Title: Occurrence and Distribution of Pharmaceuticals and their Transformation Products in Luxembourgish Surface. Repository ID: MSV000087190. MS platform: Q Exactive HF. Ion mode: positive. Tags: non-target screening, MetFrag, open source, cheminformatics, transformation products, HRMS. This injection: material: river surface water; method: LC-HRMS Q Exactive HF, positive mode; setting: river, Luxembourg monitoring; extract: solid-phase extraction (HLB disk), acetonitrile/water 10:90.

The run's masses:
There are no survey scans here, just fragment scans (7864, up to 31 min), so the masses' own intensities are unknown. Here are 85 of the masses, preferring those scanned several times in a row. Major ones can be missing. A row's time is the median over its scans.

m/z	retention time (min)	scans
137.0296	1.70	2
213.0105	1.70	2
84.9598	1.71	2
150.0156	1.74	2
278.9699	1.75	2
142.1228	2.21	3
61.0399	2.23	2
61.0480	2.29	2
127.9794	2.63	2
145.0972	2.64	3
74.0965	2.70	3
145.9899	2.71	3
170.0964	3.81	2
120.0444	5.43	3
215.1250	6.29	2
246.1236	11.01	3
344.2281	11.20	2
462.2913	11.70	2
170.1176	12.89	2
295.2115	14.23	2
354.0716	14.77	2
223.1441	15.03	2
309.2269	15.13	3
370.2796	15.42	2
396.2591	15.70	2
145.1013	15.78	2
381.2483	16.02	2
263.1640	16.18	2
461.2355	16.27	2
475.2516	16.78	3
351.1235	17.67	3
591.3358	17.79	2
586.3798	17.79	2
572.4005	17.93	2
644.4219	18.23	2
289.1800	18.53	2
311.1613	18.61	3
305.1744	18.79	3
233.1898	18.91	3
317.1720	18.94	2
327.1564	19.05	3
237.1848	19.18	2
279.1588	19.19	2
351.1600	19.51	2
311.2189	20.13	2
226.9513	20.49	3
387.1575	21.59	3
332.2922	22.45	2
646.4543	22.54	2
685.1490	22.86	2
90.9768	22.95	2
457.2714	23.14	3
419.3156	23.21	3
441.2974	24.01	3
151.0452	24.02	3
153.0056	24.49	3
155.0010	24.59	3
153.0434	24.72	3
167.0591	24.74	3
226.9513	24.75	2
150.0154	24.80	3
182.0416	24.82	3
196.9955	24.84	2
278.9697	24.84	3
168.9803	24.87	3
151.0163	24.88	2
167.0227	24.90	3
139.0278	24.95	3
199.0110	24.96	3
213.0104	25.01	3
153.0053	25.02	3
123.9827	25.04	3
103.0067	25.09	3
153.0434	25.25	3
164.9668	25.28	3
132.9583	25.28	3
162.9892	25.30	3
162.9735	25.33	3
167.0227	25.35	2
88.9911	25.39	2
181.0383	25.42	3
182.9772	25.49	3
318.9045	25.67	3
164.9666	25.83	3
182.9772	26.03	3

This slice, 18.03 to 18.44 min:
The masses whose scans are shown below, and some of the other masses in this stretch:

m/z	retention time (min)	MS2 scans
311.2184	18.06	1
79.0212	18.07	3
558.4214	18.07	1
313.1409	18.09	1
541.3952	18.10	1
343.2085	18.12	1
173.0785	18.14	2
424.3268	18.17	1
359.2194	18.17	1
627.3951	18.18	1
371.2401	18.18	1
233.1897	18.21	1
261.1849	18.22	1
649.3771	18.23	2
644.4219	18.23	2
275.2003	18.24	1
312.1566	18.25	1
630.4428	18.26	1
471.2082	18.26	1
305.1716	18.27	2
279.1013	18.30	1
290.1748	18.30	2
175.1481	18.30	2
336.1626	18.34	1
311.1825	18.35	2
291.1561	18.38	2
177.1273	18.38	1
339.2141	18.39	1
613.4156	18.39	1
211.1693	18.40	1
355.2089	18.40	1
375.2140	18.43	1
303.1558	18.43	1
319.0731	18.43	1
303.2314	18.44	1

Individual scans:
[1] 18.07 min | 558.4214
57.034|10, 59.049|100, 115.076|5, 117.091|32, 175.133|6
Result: PPG (9), CC(O)COC(C)COC(C)COC(C)COC(C)COC(C)COC(C)COC(C)COC(C)CO; C27H56O10, [M+NH4]+. No standard was run. Confidence 0.97.
Possible structures for C27H56O10 [M+NH4]+ (probability):
- PPG (9), CC(O)COC(C)COC(C)COC(C)COC(C)COC(C)COC(C)COC(C)COC(C)CO, p=97%
- something else, p=3%
Peaks:
- 57.034 = C3H5O+
- 59.049 = C3H7O+
- 115.076 = C6H11O2+
- 117.091 = C6H13O2+
- 175.133 = C9H19O3+

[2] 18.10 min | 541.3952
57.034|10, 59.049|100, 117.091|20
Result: Appears at about the same time as scan 1, and the two masses fit one molecule, C27H56O10, as [M+NH4]+ there and [M+H]+ here. Putatively PPG (9) (C27H56O10, [M+H]+): CC(O)COC(C)COC(C)COC(C)COC(C)COC(C)COC(C)COC(C)COC(C)CO.
Peaks:
- 57.034 = C3H5O+
- 59.049 = C3H7O+
- 117.091 = C6H13O2+

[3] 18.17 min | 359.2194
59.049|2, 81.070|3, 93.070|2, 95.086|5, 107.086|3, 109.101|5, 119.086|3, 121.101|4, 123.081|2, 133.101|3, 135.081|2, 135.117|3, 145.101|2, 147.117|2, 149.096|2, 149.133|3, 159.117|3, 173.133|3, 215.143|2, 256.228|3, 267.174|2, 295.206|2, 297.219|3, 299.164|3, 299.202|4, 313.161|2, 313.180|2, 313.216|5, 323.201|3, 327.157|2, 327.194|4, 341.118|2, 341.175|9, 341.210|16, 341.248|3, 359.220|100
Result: Ion C20H32NaO4+, likely [M+Na]+ of C20H32O4; structure open. Confidence 0.83.
Possible structures for C20H32O4 [M+Na]+ (probability):
- Prostaglandin A1, CCCCCC(O)C=CC1C=CC(=O)C1CCCCCCC(=O)O, p=26%
- PGB1, CCCCCC(O)C=CC1=C(CCCCCCC(=O)O)C(=O)CC1, p=9%
- something else, p=65%
Peaks:
- 59.049 = C3H7O+
- 81.070 = C6H9+
- 93.070 = C7H9+
- 95.086 = C7H11+
- 107.086 = C8H11+
- 109.101 = C8H13+
- 119.086 = C9H11+
- 121.101 = C9H13+
- 123.081 = C8H11O+
- 133.101 = C10H13+
- 135.081 = C9H11O+
- 135.117 = C10H15+
- 145.101 = C11H13+
- 147.117 = C11H15+
- 149.096 = C10H13O+
- 149.133 = C11H17+
- 159.117 = C12H15+
- 173.133 = C13H17+
- 215.143 = C15H19O+
- 267.174 = C19H23O+
- 297.219 = C19H30NaO+ (CH2O3 lost)
- 299.202 = C20H27O2+
- 327.194 = C19H28NaO3+ (CH4O lost)
- 341.210 = C20H30NaO3+ (H2O lost)
- 359.220 = C20H32NaO4+ (precursor)

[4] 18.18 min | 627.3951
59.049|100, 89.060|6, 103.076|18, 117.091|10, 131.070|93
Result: Ion formula C30H59O13+; adduct and structure open. Confidence 0.91.
Peaks:
- 59.049 = C3H7O+
- 89.060 = C4H9O2+
- 103.076 = C5H11O2+
- 117.091 = C6H13O2+
- 131.070 = C6H11O3+

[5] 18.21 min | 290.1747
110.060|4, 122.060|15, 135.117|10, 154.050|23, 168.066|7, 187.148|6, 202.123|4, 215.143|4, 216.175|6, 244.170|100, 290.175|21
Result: Ion formula C17H24NO3+; adduct and structure open. Confidence 1.00.
Peaks:
- 110.060 = C6H8NO+
- 122.060 = C7H8NO+
- 135.117 = C10H15+
- 154.050 = C7H8NO3+
- 168.066 = C8H10NO3+
- 187.148 = C14H19+
- 202.123 = C13H16NO+ (C4H8O2 lost)
- 215.143 = C15H19O+ (C2H5NO2 lost)
- 216.175 = C15H22N+ (C2H2O3 lost)
- 244.170 = C16H22NO+ (CH2O2 lost)
- 290.175 = C17H24NO3+ (precursor)

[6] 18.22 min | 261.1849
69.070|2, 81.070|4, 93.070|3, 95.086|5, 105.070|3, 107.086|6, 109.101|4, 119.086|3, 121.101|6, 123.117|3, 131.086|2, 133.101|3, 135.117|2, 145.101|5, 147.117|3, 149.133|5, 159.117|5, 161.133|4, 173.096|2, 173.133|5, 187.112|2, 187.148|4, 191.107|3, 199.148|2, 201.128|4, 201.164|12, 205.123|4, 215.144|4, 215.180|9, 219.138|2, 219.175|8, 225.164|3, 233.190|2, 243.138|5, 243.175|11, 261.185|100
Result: Ion formula C17H25O2+; adduct and structure open. Confidence 0.98.
Peaks:
- 69.070 = C5H9+
- 81.070 = C6H9+
- 93.070 = C7H9+
- 95.086 = C7H11+
- 105.070 = C8H9+
- 107.086 = C8H11+
- 109.101 = C8H13+
- 119.086 = C9H11+
- 121.101 = C9H13+
- 123.117 = C9H15+
- 131.086 = C10H11+
- 133.101 = C10H13+
- 135.117 = C10H15+
- 145.101 = C11H13+
- 147.117 = C11H15+
- 149.133 = C11H17+
- 159.117 = C12H15+
- 161.133 = C12H17+
- 173.096 = C12H13O+ (C5H12O lost)
- 173.133 = C13H17+ (C4H8O2 lost)
- 187.112 = C13H15O+ (C4H10O lost)
- 187.148 = C14H19+ (C3H6O2 lost)
- 191.107 = C12H15O2+ (C5H10 lost)
- 199.148 = C15H19+ (C2H6O2 lost)
- 201.128 = C14H17O+ (C3H8O lost)
- 201.164 = C15H21+ (C2H4O2 lost)
- 205.123 = C13H17O2+ (C4H8 lost)
- 215.144 = C15H19O+ (C2H6O lost)
- 215.180 = C16H23+ (CH2O2 lost)
- 219.138 = C14H19O2+ (C3H6 lost)
- 219.175 = C15H23O+ (C2H2O lost)
- 225.164 = C17H21+ (2 H2O lost)
- 233.190 = C16H25O+ (CO lost)
- 243.175 = C17H23O+ (H2O lost)
- 261.185 = C17H25O2+ (precursor)

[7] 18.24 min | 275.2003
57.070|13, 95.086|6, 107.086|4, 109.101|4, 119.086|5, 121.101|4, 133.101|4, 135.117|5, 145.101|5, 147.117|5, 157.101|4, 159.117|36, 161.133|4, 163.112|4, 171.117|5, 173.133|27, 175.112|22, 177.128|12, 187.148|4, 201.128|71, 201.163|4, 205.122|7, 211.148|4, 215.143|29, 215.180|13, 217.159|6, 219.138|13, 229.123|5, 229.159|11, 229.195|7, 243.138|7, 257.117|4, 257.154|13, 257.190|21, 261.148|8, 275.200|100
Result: Ion formula C18H27O2+; adduct and structure open. Confidence 1.00.
Peaks:
- 57.070 = C4H9+
- 95.086 = C7H11+
- 107.086 = C8H11+
- 109.101 = C8H13+
- 119.086 = C9H11+
- 121.101 = C9H13+
- 133.101 = C10H13+
- 135.117 = C10H15+
- 145.101 = C11H13+
- 147.117 = C11H15+
- 157.101 = C12H13+
- 159.117 = C12H15+
- 161.133 = C12H17+
- 163.112 = C11H15O+
- 171.117 = C13H15+
- 173.133 = C13H17+
- 175.112 = C12H15O+
- 177.128 = C12H17O+ (C6H10O lost)
- 187.148 = C14H19+ (C4H8O2 lost)
- 201.128 = C14H17O+ (C4H10O lost)
- 201.163 = C15H21+ (C3H6O2 lost)
- 205.122 = C13H17O2+ (C5H10 lost)
- 211.148 = C16H19+
- 215.143 = C15H19O+ (C3H8O lost)
- 215.180 = C16H23+ (C2H4O2 lost)
- 217.159 = C15H21O+ (C3H6O lost)
- 219.138 = C14H19O2+ (C4H8 lost)
- 229.159 = C16H21O+ (C2H6O lost)
- 229.195 = C17H25+ (CH2O2 lost)
- 257.190 = C18H25O+ (H2O lost)
- 275.200 = C18H27O2+ (precursor)

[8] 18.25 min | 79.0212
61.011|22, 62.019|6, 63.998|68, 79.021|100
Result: Dimethyl sulfoxide, C[S+](C)[O-]; C2H6OS, [M+H]+. No standard was run. Confidence 0.90.
Possible structures for C2H6OS [M+H]+ (probability):
- Dimethyl sulfoxide, C[S+](C)[O-], p=90%
- something else, p=10%
Peaks:
- 61.011 = C2H5S+ (H2O lost)
- 79.021 = C2H7OS+ (precursor)

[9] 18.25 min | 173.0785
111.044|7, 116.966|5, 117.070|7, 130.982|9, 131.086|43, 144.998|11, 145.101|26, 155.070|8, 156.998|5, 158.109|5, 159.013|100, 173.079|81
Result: Tentative composition C6H14NaO4+. This ion alone may not settle the call.

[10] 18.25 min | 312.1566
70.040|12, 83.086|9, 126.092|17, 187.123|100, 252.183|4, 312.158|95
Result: By mass alone: 126.092 C7H12NO+, 83.086 C6H11+, 70.040 C2H4N3+. Formula candidates: C15H18N7O+ 0.10.

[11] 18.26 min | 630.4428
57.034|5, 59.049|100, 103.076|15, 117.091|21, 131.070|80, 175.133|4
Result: Ion C30H64NO12+, likely [M+NH4]+ of C30H60O12; structure open. Confidence 0.95.
Possible structures for C30H60O12 [M+NH4]+ (probability):
- CC(O)COC(C)COC(C)COC(C)COC(C)COC(C)COC(C)COC(C)COC(C)COC(C)C(=O)O (in silico), p=11%
- CC(O)COC(C)COC(C)COC(C)COC(C)COC(C)COC(C)COC(C)COC(C)COCCC(=O)O, p=4%
- something else, p=85%
Peaks:
- 57.034 = C3H5O+
- 59.049 = C3H7O+
- 103.076 = C5H11O2+
- 117.091 = C6H13O2+
- 131.070 = C6H11O3+
- 175.133 = C9H19O3+

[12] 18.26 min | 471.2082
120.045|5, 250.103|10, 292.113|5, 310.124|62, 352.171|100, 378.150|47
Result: Ion C29H28FN2O3+, likely [M+H]+ of C29H27FN2O3; structure open. Confidence 0.98.
Possible structures for C29H27FN2O3 [M+H]+ (probability):
- CC(C)c1c(C(=O)Nc2ccccc2)c(-c2ccccc2)c(-c2ccc(F)cc2)n1CCC(=O)O (in silico), p=16%
- something else, p=84%
Peaks:
- 120.045 = C7H6NO+
- 250.103 = C17H13FN+

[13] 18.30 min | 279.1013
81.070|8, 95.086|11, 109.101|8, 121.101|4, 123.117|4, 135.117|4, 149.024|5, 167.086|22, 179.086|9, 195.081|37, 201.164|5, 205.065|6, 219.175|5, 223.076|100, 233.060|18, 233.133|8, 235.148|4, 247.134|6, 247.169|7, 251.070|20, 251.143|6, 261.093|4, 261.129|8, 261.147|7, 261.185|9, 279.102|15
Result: Ion formula C18H15O3+; adduct and structure open. Confidence 0.99.
Peaks:
- 81.070 = C6H9+
- 149.024 = C8H5O3+
- 167.086 = C13H11+
- 179.086 = C14H11+
- 195.081 = C14H11O+ (C4H4O2 lost)
- 205.065 = C15H9O+ (C3H6O2 lost)
- 223.076 = C15H11O2+ (C3H4O lost)
- 233.060 = C16H9O2+ (C2H6O lost)
- 251.070 = C16H11O3+ (C2H4 lost)
- 279.102 = C18H15O3+ (precursor)

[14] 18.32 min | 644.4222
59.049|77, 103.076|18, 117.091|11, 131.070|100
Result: Ion C30H62NO13+, likely [M+NH4]+ of C30H58O13; structure open. Confidence 0.89.
Peaks:
- 59.049 = C3H7O+
- 103.076 = C5H11O2+
- 117.091 = C6H13O2+
- 131.070 = C6H11O3+

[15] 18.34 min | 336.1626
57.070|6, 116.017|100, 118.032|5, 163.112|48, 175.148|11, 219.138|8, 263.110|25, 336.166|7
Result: Ion C18H26NO3S+, likely [M+H]+ of C18H25NO3S; structure open. Confidence 0.81.
Peaks:
- 57.070 = C4H9+
- 116.017 = C4H6NOS+
- 118.032 = C4H8NOS+
- 163.112 = C11H15O+
- 175.148 = C13H19+
- 219.138 = C14H19O2+
- 263.110 = C15H19O2S+ (C3H7NO lost)
- 336.166 = C18H26NO3S+ (precursor)

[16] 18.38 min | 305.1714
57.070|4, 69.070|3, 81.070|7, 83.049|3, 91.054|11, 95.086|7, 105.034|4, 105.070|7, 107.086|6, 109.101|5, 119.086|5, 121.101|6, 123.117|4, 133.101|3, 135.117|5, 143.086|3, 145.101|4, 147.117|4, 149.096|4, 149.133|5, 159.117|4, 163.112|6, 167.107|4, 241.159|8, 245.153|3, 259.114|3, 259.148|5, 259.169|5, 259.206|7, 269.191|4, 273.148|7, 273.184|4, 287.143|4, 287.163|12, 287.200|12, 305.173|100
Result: Tentative composition C16H26NaO4+. A better scan would help confirm this. Confidence 0.68.
Peaks:
- 57.070 = C4H9+
- 69.070 = C5H9+
- 81.070 = C6H9+
- 83.049 = C5H7O+
- 91.054 = C7H7+
- 95.086 = C7H11+
- 105.034 = C7H5O+
- 105.070 = C8H9+
- 107.086 = C8H11+
- 109.101 = C8H13+
- 119.086 = C9H11+
- 121.101 = C9H13+
- 123.117 = C9H15+
- 133.101 = C10H13+
- 135.117 = C10H15+
- 143.086 = C11H11+
- 145.101 = C11H13+
- 147.117 = C11H15+
- 149.096 = C10H13O+
- 149.133 = C11H17+
- 159.117 = C12H15+
- 163.112 = C11H15O+
- 167.107 = C10H15O2+
- 245.153 = C16H21O2+
- 273.148 = C15H22NaO3+ (CH4O lost)
- 287.163 = C16H24NaO3+ (H2O lost)
- 305.173 = C16H26NaO4+ (precursor)

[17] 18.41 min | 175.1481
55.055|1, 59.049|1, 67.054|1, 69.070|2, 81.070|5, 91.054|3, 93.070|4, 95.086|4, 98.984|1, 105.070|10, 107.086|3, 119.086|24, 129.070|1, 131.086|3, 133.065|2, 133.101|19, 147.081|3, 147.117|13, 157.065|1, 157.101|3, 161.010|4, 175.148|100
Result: Ion formula C13H19+; adduct and structure open. Confidence 1.00.
Possible structures for C13H20O [M+H-H2O]+ (probability):
- 2,5,5-trimethyl-1,3,6,7-tetrahydronaphthalen-2-ol, CC1(O)CC=C2C(=CCCC2(C)C)C1, p=12%
- CC1=CC2=CC(O)CC(C)(C)C2CC1 (in silico), p=3%
- something else, p=85%
Peaks:
- 55.055 = C4H7+
- 67.054 = C5H7+
- 69.070 = C5H9+
- 81.070 = C6H9+ (C7H10 lost)
- 91.054 = C7H7+ (C6H12 lost)
- 93.070 = C7H9+ (C6H10 lost)
- 95.086 = C7H11+ (C6H8 lost)
- 105.070 = C8H9+ (C5H10 lost)
- 107.086 = C8H11+ (C5H8 lost)
- 119.086 = C9H11+ (C4H8 lost)
- 131.086 = C10H11+ (C3H8 lost)
- 133.101 = C10H13+ (C3H6 lost)
- 147.117 = C11H15+ (C2H4 lost)
- 175.148 = C13H19+ (precursor)

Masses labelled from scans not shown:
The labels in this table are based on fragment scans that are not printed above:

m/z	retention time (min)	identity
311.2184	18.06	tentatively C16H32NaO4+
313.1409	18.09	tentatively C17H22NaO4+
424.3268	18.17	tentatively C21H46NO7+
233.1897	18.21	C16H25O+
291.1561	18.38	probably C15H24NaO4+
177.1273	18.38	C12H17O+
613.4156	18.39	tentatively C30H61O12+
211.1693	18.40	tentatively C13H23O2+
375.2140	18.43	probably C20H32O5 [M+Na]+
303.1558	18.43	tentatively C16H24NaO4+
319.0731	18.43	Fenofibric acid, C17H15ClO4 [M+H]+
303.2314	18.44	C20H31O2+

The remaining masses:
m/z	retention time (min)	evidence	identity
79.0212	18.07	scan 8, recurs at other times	Dimethyl sulfoxide, C2H6OS [M+H]+, usually a lab contaminant (perhaps background, or a peak's tail)
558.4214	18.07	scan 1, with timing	probably [M+NH4]+ of the molecule that gives 541.3952 (putatively PPG (9)), usually a lab contaminant
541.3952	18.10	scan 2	putatively PPG (9), C27H56O10 [M+H]+, usually a lab contaminant
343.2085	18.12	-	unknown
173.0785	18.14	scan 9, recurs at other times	tentatively C6H14NaO4+ (perhaps background, or a peak's tail)
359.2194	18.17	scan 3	probably C20H32O4 [M+Na]+
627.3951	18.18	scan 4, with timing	probably [M+H]+ of the molecule that gives 644.4219 (C30H58O13)
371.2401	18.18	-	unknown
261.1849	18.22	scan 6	C17H25O2+
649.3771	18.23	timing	probably [M+Na]+ of the molecule that gives 644.4219 (C30H58O13)
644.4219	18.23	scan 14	probably C30H58O13 [M+NH4]+
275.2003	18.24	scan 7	C18H27O2+
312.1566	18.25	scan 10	unknown
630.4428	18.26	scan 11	probably C30H60O12 [M+NH4]+
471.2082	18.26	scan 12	probably C29H27FN2O3 [M+H]+
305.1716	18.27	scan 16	tentatively C16H26NaO4+
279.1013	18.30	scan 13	C18H15O3+
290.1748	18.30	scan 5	C17H24NO3+
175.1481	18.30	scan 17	C13H19+
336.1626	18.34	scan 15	probably C18H25NO3S [M+H]+
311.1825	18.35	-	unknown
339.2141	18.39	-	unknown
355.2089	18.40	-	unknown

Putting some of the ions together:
- At 18.10 min, 2 masses probably come from one molecule, putatively PPG (9) (C27H56O10), usually a lab contaminant: 541.3952 [M+H]+ and 558.4214 [M+NH4]+.
- At 18.23 min, 3 masses probably come from one molecule, C30H58O13: 644.4219 [M+NH4]+, 627.3951 [M+H]+ and 649.3771 [M+Na]+.